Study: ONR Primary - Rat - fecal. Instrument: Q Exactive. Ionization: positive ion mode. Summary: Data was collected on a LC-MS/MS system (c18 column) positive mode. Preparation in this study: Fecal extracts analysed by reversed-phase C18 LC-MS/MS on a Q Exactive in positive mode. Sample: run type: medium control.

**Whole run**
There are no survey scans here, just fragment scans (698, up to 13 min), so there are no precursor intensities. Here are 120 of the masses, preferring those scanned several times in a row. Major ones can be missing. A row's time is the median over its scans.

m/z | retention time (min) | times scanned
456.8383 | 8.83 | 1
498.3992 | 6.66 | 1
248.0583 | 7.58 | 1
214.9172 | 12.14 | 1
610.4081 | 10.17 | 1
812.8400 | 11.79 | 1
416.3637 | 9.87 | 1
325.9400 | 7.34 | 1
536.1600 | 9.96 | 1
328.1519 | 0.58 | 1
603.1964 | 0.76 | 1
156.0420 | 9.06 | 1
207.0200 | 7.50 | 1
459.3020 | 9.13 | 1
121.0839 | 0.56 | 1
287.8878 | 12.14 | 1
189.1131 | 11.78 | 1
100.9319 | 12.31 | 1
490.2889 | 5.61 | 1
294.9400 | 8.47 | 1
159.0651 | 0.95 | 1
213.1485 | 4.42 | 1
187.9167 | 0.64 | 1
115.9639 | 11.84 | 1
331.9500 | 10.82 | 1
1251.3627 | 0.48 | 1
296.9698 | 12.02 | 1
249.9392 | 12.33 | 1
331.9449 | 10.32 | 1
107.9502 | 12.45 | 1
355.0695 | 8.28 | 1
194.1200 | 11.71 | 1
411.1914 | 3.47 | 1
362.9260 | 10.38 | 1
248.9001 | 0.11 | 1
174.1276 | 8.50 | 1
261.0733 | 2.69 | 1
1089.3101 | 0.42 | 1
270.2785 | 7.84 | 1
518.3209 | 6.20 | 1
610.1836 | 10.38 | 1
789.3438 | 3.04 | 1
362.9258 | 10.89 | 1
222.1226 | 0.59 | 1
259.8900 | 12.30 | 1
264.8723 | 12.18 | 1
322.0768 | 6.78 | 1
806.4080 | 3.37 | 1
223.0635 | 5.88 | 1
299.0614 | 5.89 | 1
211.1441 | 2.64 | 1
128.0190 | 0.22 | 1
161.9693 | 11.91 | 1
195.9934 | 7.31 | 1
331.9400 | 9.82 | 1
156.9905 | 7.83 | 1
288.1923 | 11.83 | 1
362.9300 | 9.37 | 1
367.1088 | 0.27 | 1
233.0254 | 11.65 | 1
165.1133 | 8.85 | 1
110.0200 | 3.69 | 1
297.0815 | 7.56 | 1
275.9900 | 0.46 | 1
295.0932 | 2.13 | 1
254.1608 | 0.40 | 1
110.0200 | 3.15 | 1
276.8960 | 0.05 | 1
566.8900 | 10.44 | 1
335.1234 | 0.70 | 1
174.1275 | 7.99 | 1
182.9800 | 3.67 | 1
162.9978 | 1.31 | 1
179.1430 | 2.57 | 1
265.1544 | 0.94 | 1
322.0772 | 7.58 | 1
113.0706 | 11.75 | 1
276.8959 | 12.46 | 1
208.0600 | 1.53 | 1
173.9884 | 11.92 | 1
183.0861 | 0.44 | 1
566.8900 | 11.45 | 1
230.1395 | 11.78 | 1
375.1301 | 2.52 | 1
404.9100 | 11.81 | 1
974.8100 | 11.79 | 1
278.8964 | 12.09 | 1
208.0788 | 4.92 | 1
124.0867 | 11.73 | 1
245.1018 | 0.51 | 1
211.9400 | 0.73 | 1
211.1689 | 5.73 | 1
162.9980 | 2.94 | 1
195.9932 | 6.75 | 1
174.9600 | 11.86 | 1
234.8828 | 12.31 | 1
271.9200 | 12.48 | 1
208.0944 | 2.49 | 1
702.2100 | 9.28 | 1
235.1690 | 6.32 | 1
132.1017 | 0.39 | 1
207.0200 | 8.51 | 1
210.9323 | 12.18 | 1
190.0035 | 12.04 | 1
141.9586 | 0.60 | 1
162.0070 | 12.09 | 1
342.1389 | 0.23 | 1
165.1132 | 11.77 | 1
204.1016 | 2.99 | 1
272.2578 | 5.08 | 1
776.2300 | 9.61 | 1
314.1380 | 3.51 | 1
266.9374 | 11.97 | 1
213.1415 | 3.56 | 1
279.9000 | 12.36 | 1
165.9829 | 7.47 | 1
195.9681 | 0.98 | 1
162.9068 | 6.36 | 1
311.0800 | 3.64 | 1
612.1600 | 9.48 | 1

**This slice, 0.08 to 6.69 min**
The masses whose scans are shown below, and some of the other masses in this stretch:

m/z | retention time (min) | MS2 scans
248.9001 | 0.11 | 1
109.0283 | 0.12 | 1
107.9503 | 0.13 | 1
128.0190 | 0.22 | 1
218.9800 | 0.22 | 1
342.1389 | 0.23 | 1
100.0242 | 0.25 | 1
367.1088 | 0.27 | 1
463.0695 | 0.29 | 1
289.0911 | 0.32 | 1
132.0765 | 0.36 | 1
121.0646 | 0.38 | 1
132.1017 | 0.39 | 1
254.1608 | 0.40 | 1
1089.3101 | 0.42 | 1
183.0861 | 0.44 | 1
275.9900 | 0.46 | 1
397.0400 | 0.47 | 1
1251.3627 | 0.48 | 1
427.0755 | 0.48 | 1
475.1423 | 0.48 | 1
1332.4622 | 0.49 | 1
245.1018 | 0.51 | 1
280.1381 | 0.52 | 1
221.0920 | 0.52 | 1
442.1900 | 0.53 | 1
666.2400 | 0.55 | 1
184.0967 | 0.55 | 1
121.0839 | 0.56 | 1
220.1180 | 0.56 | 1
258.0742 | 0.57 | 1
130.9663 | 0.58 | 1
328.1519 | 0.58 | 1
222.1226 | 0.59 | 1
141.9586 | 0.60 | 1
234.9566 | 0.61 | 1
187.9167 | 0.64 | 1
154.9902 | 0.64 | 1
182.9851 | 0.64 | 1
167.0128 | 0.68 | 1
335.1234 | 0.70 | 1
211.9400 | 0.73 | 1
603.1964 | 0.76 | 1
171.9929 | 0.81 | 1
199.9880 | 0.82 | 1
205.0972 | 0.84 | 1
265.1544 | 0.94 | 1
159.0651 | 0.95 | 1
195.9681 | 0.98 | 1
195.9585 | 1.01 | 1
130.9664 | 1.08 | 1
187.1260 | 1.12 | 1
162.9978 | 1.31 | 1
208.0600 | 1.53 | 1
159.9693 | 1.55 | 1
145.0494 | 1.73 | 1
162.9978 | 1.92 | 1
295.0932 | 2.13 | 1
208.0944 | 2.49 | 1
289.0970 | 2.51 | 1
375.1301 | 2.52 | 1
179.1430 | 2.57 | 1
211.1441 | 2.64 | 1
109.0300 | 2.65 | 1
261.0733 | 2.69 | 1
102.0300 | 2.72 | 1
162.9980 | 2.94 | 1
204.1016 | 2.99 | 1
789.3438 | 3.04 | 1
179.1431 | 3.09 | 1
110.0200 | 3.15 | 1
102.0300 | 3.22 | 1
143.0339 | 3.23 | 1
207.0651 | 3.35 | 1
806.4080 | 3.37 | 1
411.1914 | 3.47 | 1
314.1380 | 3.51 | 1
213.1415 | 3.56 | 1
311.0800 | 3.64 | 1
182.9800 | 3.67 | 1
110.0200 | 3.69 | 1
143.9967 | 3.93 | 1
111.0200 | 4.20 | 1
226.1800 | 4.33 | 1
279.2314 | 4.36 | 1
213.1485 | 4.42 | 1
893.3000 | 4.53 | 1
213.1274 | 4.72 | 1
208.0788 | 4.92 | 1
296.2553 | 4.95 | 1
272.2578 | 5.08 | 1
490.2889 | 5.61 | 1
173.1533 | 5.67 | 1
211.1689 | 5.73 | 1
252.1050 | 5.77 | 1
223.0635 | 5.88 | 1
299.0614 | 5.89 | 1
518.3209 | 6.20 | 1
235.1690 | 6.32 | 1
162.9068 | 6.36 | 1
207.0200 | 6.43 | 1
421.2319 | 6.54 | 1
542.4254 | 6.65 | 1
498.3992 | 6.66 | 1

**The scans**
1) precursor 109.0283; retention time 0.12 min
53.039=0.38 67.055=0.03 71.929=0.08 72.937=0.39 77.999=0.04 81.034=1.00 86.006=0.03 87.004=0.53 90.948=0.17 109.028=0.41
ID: Ion formula C6H5O2+; adduct and structure open.
Assigned peaks:
  53.039 C4H5+
  81.034 C5H5O+
  109.028 C6H5O2+ precursor

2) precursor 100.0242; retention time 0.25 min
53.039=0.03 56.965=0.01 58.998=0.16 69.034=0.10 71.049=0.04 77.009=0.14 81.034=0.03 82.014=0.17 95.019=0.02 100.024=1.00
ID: Reads as magnesium adduct ion (MgC2H6NO2+).

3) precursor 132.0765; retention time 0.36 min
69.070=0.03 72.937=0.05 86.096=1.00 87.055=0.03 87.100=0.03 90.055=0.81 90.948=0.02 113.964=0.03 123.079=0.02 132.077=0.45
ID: Ion formula C4H10N3O2+; adduct and structure open.

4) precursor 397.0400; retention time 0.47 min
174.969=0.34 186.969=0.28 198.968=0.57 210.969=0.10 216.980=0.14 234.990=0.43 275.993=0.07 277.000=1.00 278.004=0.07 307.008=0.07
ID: Likely inorganic or metal-containing ion.

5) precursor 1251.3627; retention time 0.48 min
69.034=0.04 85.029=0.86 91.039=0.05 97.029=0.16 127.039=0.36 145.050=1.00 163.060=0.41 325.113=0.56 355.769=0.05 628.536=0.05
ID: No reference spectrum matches. No confident formula. Fragments with one fitting formula: 145.050 C6H9O4+, 127.039 C6H7O3+, 97.029 C5H5O2+, 85.029 C4H5O2+.

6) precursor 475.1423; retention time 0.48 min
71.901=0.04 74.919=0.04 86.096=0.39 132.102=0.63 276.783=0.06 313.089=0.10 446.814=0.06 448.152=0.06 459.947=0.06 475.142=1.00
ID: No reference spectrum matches. No confident formula. Mass differences fit C6H10O5 to 313.089. Fragments with one fitting formula: 132.102 C6H14NO2+, 86.096 C5H12N+.

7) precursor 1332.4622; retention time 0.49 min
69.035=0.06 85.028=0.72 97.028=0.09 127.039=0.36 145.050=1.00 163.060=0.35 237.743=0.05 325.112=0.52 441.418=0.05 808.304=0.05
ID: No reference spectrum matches. No confident formula. Fragments with one fitting formula: 145.050 C6H9O4+, 127.039 C6H7O3+, 85.028 C4H5O2+.

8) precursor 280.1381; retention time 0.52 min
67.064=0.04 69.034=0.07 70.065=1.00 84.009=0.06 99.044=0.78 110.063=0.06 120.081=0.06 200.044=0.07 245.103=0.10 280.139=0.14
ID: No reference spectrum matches. Formula candidates: C11H22NO7+, score 0.63. Assuming C11H22NO7+: assigned ions: 245.103 C11H17O6+, 99.044 C5H7O2+, 69.034 C4H5O+.

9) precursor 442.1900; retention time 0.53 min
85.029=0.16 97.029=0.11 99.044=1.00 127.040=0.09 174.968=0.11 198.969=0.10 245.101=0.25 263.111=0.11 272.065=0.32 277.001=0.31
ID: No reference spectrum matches. No confident formula. Fragments with one fitting formula: 99.044 C5H7O2+, 97.029 C5H5O2+, 85.029 C4H5O2+.

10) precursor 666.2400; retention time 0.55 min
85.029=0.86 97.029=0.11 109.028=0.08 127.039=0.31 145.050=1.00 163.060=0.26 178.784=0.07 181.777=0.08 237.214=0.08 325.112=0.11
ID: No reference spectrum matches. Formula candidates: C31H40NO15+, score 0.59. Top candidate: [M+NH4]+ of C31H36O15. Assuming C31H40NO15+: assigned ions: 325.112 C12H21O10+, 163.060 C6H11O5+, 145.050 C6H9O4+, 127.039 C6H7O3+, 109.028 C6H5O2+, 97.029 C5H5O2+, 85.029 C4H5O2+.

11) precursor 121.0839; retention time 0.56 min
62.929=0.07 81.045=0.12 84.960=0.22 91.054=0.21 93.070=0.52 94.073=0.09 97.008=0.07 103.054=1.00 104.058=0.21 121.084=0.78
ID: Ion formula C8H10N+; adduct and structure open. The selected precursor is its M+1 isotope peak.

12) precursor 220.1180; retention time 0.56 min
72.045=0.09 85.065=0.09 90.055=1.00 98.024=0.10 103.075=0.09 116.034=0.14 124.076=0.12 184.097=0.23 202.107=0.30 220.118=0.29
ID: pantothenic acid, C9H17NO5, [M+H]+, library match (level 2). SMILES C(C)(C)(CO)C(O)C(=O)NCCC(=O)O.
Assigned peaks:
  72.045 C3H6NO+
  85.065 C5H9O+
  90.055 C3H8NO2+
  98.024 C4H4NO2+
  103.075 C5H11O2+ from *C(O)C(C)(C)CO
  116.034 C4H6NO3+ from *C(=O)NCCC(=O)O
  124.076 C7H10NO+
  184.097 C9H14NO3+
  202.107 C9H16NO4+
  220.118 C9H18NO5+ precursor

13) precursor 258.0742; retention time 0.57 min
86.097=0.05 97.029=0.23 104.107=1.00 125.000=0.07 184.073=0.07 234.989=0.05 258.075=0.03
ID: Elutes with scan 12, and the two masses fit one molecule, C9H17NO5, as [M+H]+ there and [M+K]+ here. [M+K]+ of C9H17NO5; best candidate, uncertain: pantothenic acid, CC(C)(CO)C(O)C(=O)NCCC(=O)O. Another ion of the same compound would help confirm this.
Assigned peaks:
  86.097 C5H12N+
  97.029 C5H5O2+
  104.107 C5H14NO+
  125.000 C4H6KO2+
  258.075 C9H17KNO5+ precursor

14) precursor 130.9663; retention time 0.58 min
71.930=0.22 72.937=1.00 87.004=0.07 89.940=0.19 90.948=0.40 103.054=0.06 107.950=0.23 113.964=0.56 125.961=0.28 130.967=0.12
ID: Likely inorganic or metal-containing ion.

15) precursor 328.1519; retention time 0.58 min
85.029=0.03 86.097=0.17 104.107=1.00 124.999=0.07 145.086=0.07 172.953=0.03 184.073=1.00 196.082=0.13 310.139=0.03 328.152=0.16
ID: Tentatively the lipid LPC 4:0 (C12H26NO7P, [M+H]+).
Assigned peaks:
  86.097 C5H12N+
  104.107 C5H14NO+
  124.999 C2H6O4P+
  145.086 C7H13O3+
  184.073 C5H15NO4P+
  328.152 C12H27NO7P+ precursor

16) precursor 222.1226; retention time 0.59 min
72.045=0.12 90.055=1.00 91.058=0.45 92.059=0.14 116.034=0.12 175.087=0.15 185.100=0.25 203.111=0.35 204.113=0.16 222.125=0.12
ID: Ion C11H16N3O2+, likely [M+H]+ of C11H15N3O2; structure open.
Assigned peaks:
  72.045 C3H6NO+
  90.055 C3H8NO2+
  175.087 C10H11N2O+
  222.125 C11H16N3O2+ precursor

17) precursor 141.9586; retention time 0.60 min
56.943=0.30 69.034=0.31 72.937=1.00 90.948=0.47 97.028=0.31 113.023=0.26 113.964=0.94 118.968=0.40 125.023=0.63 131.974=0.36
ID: Likely inorganic or metal-containing ion.

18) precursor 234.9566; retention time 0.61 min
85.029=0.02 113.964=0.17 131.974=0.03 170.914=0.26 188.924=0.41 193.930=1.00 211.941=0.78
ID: Likely inorganic or metal-containing ion.

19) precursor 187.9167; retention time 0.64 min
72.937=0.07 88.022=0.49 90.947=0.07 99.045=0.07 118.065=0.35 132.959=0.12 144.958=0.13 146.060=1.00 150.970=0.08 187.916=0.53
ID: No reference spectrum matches. No confident formula.

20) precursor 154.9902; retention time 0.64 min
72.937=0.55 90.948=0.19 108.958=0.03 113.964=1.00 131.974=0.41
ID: Likely inorganic or metal-containing ion.

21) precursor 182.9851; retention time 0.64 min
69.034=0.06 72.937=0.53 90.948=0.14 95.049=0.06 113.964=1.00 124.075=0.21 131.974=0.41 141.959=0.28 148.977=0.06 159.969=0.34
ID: Likely inorganic or metal-containing ion.

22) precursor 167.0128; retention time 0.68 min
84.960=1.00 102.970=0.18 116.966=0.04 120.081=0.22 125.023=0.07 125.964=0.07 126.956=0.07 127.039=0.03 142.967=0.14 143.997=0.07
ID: Likely inorganic or metal-containing ion.

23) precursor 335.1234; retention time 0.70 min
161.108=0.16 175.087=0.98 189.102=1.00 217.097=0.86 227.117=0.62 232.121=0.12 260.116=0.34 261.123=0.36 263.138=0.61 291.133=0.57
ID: Best ion formula, uncertain: C16H19N2O6+.
Assigned peaks:
  161.108 C10H13N2+
  175.087 C10H11N2O+
  189.102 C11H13N2O+
  217.097 C12H13N2O2+
  227.117 C14H15N2O+
  232.121 C13H16N2O2+•
  260.116 C14H16N2O3+•
  261.123 C14H17N2O3+
  263.138 C14H19N2O3+
  291.133 C15H19N2O4+

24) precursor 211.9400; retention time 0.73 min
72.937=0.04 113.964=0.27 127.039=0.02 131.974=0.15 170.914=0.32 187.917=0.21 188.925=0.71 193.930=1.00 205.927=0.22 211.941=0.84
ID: Likely inorganic or metal-containing ion.

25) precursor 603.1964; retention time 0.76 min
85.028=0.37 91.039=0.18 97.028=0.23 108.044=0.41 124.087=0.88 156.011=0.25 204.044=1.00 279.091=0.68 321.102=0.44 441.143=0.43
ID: [M+H]+ of C24H34N4O12S; a weak lead is Cc1cc(C)nc(NS(=O)(=O)c2ccc(NC3OC(CO)C(OC4OC(CO)C(O)C(O)C4O)C(O)C3O)cc2)n1 or something close to it. Class: Benzene and substituted derivatives.
Assigned peaks:
  85.028 C4H5O2+
  91.039 C3H7O3+
  97.028 C5H5O2+
  108.044 C6H6NO+
  124.087 C6H10N3+
  156.011 C6H6NO2S+
  279.091 C12H15N4O2S+
  441.143 C18H25N4O7S+

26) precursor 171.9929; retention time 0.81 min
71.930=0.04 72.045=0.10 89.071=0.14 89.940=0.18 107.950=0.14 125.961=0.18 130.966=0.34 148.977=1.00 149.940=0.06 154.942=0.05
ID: Likely inorganic or metal-containing ion.

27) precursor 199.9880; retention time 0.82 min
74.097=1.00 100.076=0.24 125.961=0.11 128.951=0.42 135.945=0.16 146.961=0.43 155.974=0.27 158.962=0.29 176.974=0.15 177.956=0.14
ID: Likely inorganic or metal-containing ion.

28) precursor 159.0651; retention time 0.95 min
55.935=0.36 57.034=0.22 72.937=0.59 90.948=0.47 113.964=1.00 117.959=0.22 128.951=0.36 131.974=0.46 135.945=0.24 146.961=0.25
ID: Best ion formula, uncertain: C7H11O4+. This spectrum alone may not be enough to confirm it. Much of the strong signal is not assigned to this ion.

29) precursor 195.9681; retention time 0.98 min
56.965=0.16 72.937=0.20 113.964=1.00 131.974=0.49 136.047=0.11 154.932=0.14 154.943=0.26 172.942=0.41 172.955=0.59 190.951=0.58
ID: Likely inorganic or metal-containing ion.

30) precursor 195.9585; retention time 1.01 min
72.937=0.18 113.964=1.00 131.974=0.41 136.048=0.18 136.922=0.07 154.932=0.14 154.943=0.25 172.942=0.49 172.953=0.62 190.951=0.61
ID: Likely inorganic or metal-containing ion.

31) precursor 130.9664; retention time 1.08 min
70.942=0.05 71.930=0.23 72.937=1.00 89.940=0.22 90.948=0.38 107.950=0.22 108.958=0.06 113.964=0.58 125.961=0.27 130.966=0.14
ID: Likely inorganic or metal-containing ion.

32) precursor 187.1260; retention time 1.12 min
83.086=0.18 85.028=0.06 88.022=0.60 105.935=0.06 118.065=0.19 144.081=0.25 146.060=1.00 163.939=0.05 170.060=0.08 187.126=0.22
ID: Ion formula C9H19N2S+; adduct and structure open. This scan alone may not settle the call. Much of the strong signal is not assigned to this ion.

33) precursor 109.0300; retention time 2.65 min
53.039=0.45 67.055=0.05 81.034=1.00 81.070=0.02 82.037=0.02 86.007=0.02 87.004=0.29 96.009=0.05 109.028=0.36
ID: Ion C6H5O2+, likely [M+H]+ of C6H4O2; structure open.
Structure candidates for C6H4O2 [M+H]+, most likely first:
  1,4-benzoquinone, O=C1C=CC(=O)C=C1, p=0.34
  1,2-Benzoquinone, O=C1C=CC=CC1=O, p=0.07
  7-oxabicyclo[2.2.1]hepta-3,5-dien-2-one, O=C1C=C2C=CC1O2, p=0.04
  something else, p=0.55
Assigned peaks:
  53.039 C4H5+
  81.034 C5H5O+
  109.028 C6H5O2+ precursor

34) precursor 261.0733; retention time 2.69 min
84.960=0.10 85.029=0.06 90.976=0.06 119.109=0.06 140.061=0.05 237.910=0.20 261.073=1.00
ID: Best ion formula, uncertain: C12H14NaO5+. Another ion of the same compound would help confirm this.

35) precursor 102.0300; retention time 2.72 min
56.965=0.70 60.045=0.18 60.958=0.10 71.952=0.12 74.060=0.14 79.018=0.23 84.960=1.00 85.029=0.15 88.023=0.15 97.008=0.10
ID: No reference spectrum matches. No confident formula. Fragments with one fitting formula: 85.029 C4H5O2+.

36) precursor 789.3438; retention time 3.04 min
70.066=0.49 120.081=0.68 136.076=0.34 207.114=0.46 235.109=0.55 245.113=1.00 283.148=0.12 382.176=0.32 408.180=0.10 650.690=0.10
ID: [M+H]+ of C40H48N6O11; probably CC(N)C(=O)NC(Cc1ccc(O)cc1)C(=O)NC(Cc1ccccc1)C(=O)NC(Cc1ccc(O)cc1)C(=O)N1CCCC1C(=O)NC(CCC(=O)O)C(=O)O or a near isomer.
Assigned peaks:
  70.066 C4H8N+
  120.081 C8H10N+
  136.076 C8H10NO+
  207.114 C11H15N2O2+
  235.109 C12H15N2O3+
  245.113 C10H17N2O5+
  283.148 C22H19+
  382.176 C21H24N3O4+
  408.180 C24H26NO5+

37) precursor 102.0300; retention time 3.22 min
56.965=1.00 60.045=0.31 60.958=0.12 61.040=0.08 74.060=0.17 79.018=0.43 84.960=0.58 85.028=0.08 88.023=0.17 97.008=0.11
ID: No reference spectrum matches. No confident formula. Fragments with one fitting formula: 85.028 C4H5O2+.

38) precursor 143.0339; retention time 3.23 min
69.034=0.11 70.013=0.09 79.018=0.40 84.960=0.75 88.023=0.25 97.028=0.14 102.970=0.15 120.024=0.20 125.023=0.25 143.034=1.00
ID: Ion formula C6H7O4+; adduct and structure open. This scan alone may not settle the call.

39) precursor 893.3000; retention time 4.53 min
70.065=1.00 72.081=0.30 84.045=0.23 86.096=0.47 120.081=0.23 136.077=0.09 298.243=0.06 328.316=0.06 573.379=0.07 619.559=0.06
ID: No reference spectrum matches. No confident formula. Fragments with one fitting formula: 120.081 C8H10N+, 86.096 C5H12N+, 84.045 C4H6NO+, 72.081 C4H10N+, 70.065 C4H8N+.

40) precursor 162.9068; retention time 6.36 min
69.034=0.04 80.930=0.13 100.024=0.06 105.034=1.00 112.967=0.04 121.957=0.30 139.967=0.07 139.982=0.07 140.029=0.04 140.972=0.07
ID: Likely inorganic or metal-containing ion. This scan alone may not settle the call.

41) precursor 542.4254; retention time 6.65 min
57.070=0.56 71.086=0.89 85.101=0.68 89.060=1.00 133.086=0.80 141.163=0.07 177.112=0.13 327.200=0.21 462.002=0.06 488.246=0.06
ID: [M+NH4]+ of C27H56O9; a weak lead is CCCCCCCCCCCOCCOCCOCCOCCOCCOCCOCCOCCO or something close to it.
Assigned peaks:
  57.070 C4H9+
  71.086 C5H11+
  85.101 C6H13+
  89.060 C4H9O2+
  133.086 C6H13O3+
  141.163 C10H21+
  177.112 C8H17O4+

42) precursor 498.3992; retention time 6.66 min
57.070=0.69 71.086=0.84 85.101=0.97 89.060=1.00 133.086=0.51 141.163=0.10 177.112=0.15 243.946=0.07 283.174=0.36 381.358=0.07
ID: [M+NH4]+ of C25H52O8; a weak lead is CCCCCCCCCCCOCCOCCOCCOCCOCCOCCOCCO or something close to it.
Assigned peaks:
  57.070 C4H9+
  71.086 C5H11+
  85.101 C6H13+
  89.060 C4H9O2+
  133.086 C6H13O3+
  177.112 C8H17O4+
  283.174 C12H27O7+

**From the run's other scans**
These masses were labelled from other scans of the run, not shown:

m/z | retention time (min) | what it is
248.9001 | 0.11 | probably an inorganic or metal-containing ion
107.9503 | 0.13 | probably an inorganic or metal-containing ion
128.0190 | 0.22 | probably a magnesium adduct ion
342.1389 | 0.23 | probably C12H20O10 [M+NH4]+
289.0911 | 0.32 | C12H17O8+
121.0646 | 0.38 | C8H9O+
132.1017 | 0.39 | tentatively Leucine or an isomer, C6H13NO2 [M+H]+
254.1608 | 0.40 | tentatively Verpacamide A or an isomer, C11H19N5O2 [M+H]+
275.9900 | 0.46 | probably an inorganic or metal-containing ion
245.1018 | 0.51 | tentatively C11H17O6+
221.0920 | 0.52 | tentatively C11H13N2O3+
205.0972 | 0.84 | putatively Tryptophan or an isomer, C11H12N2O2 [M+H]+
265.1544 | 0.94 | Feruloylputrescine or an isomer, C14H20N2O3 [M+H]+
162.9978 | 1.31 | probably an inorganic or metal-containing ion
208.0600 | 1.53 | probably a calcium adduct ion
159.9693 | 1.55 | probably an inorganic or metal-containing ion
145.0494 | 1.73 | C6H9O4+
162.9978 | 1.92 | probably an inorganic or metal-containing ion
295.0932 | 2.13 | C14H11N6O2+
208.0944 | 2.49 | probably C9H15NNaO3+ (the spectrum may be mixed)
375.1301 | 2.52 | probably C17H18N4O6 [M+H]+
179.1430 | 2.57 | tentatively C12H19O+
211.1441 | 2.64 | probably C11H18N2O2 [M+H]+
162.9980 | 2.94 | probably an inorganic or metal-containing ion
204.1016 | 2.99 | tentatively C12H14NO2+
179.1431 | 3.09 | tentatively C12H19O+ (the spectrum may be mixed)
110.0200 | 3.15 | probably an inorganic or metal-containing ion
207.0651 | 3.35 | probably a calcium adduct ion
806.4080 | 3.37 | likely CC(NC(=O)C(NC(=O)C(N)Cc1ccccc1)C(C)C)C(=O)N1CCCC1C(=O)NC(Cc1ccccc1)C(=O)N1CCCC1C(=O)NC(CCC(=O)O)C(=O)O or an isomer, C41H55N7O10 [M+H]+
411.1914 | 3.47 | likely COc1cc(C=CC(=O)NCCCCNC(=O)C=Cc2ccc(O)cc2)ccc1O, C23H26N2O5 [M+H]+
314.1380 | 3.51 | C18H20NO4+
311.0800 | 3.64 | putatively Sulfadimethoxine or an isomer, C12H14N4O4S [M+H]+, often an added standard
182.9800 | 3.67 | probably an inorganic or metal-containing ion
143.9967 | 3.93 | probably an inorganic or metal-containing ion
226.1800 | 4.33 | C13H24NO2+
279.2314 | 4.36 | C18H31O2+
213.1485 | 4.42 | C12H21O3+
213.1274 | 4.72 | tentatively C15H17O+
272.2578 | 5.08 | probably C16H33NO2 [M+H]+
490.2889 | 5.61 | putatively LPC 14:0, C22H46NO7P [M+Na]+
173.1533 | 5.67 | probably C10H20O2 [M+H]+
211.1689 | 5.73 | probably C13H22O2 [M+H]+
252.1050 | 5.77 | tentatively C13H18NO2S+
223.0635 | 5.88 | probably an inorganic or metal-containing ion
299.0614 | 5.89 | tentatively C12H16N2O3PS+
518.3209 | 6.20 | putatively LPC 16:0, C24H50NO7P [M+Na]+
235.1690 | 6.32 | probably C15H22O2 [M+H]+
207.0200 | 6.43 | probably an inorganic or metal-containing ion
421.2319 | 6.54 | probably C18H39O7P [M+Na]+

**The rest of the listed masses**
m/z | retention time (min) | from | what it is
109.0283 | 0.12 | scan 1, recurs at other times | C6H5O2+ (perhaps background, or a peak's tail)
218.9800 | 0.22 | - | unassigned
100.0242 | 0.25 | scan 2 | probably a magnesium adduct ion
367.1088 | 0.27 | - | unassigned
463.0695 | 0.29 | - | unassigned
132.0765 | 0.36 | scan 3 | probably C4H10N3O2+
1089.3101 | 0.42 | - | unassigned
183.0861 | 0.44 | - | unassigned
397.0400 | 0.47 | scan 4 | probably an inorganic or metal-containing ion
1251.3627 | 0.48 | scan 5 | unassigned
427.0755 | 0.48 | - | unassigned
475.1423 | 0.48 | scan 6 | unassigned
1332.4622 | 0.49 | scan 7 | unassigned
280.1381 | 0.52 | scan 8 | unassigned
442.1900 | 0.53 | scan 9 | unassigned
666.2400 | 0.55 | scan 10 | unassigned
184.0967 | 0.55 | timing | probably [M+H-2H2O]+ of the molecule that gives 220.1180 (putatively pantothenic acid)
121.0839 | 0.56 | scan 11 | perhaps an isotope peak of C8H10N+
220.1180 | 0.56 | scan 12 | putatively pantothenic acid, C9H17NO5 [M+H]+
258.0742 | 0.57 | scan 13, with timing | probably [M+K]+ of the molecule that gives 220.1180 (putatively pantothenic acid)
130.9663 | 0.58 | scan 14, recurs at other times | probably an inorganic or metal-containing ion (perhaps background, or a peak's tail)
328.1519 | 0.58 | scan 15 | tentatively LPC 4:0, C12H26NO7P [M+H]+
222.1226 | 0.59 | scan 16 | probably C11H15N3O2 [M+H]+
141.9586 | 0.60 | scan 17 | probably an inorganic or metal-containing ion
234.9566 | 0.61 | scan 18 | probably an inorganic or metal-containing ion
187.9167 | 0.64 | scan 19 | unassigned
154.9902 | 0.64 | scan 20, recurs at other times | probably an inorganic or metal-containing ion (perhaps background, or a peak's tail)
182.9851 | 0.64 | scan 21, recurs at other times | probably an inorganic or metal-containing ion (perhaps background, or a peak's tail)
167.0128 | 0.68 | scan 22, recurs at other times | probably an inorganic or metal-containing ion (perhaps background, or a peak's tail)
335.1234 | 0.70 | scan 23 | tentatively C16H19N2O6+
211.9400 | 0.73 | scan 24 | probably an inorganic or metal-containing ion
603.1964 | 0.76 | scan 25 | tentatively Cc1cc(C)nc(NS(=O)(=O)c2ccc(NC3OC(CO)C(OC4OC(CO)C(O)C(O)C4O)C(O)C3O)cc2)n1 or an isomer, C24H34N4O12S [M+H]+
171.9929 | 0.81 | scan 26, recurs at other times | probably an inorganic or metal-containing ion (perhaps background, or a peak's tail)
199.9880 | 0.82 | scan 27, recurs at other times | probably an inorganic or metal-containing ion (perhaps background, or a peak's tail)
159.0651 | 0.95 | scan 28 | tentatively C7H11O4+ (the spectrum may be mixed)
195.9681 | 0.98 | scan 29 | probably an inorganic or metal-containing ion
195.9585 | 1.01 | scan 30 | probably an inorganic or metal-containing ion
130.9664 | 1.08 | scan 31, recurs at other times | probably an inorganic or metal-containing ion (perhaps background, or a peak's tail)
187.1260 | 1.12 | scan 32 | probably C9H19N2S+ (the spectrum may be mixed)
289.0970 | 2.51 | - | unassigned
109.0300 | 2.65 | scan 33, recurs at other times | probably C6H4O2 [M+H]+ (perhaps background, or a peak's tail)
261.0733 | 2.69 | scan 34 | tentatively C12H14NaO5+
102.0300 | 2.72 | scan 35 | unassigned
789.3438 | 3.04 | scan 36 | likely CC(N)C(=O)NC(Cc1ccc(O)cc1)C(=O)NC(Cc1ccccc1)C(=O)NC(Cc1ccc(O)cc1)C(=O)N1CCCC1C(=O)NC(CCC(=O)O)C(=O)O or an isomer, C40H48N6O11 [M+H]+
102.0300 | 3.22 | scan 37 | unassigned
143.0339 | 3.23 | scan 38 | probably C6H7O4+
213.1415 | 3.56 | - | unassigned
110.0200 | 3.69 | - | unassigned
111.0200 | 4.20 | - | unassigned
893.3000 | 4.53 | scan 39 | unassigned
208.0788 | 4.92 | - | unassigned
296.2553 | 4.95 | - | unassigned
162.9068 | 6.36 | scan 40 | probably an inorganic or metal-containing ion
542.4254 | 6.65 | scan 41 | tentatively CCCCCCCCCCCOCCOCCOCCOCCOCCOCCOCCOCCO or an isomer, C27H56O9 [M+NH4]+, usually a lab contaminant
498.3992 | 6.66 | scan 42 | tentatively CCCCCCCCCCCOCCOCCOCCOCCOCCOCCOCCO or an isomer, C25H52O8 [M+NH4]+, usually a lab contaminant

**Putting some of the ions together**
- At 0.56 min, 3 masses probably come from one molecule, putatively pantothenic acid (C9H17NO5): 220.1180 [M+H]+, 258.0742 [M+K]+ and 184.0967 [M+H-2H2O]+.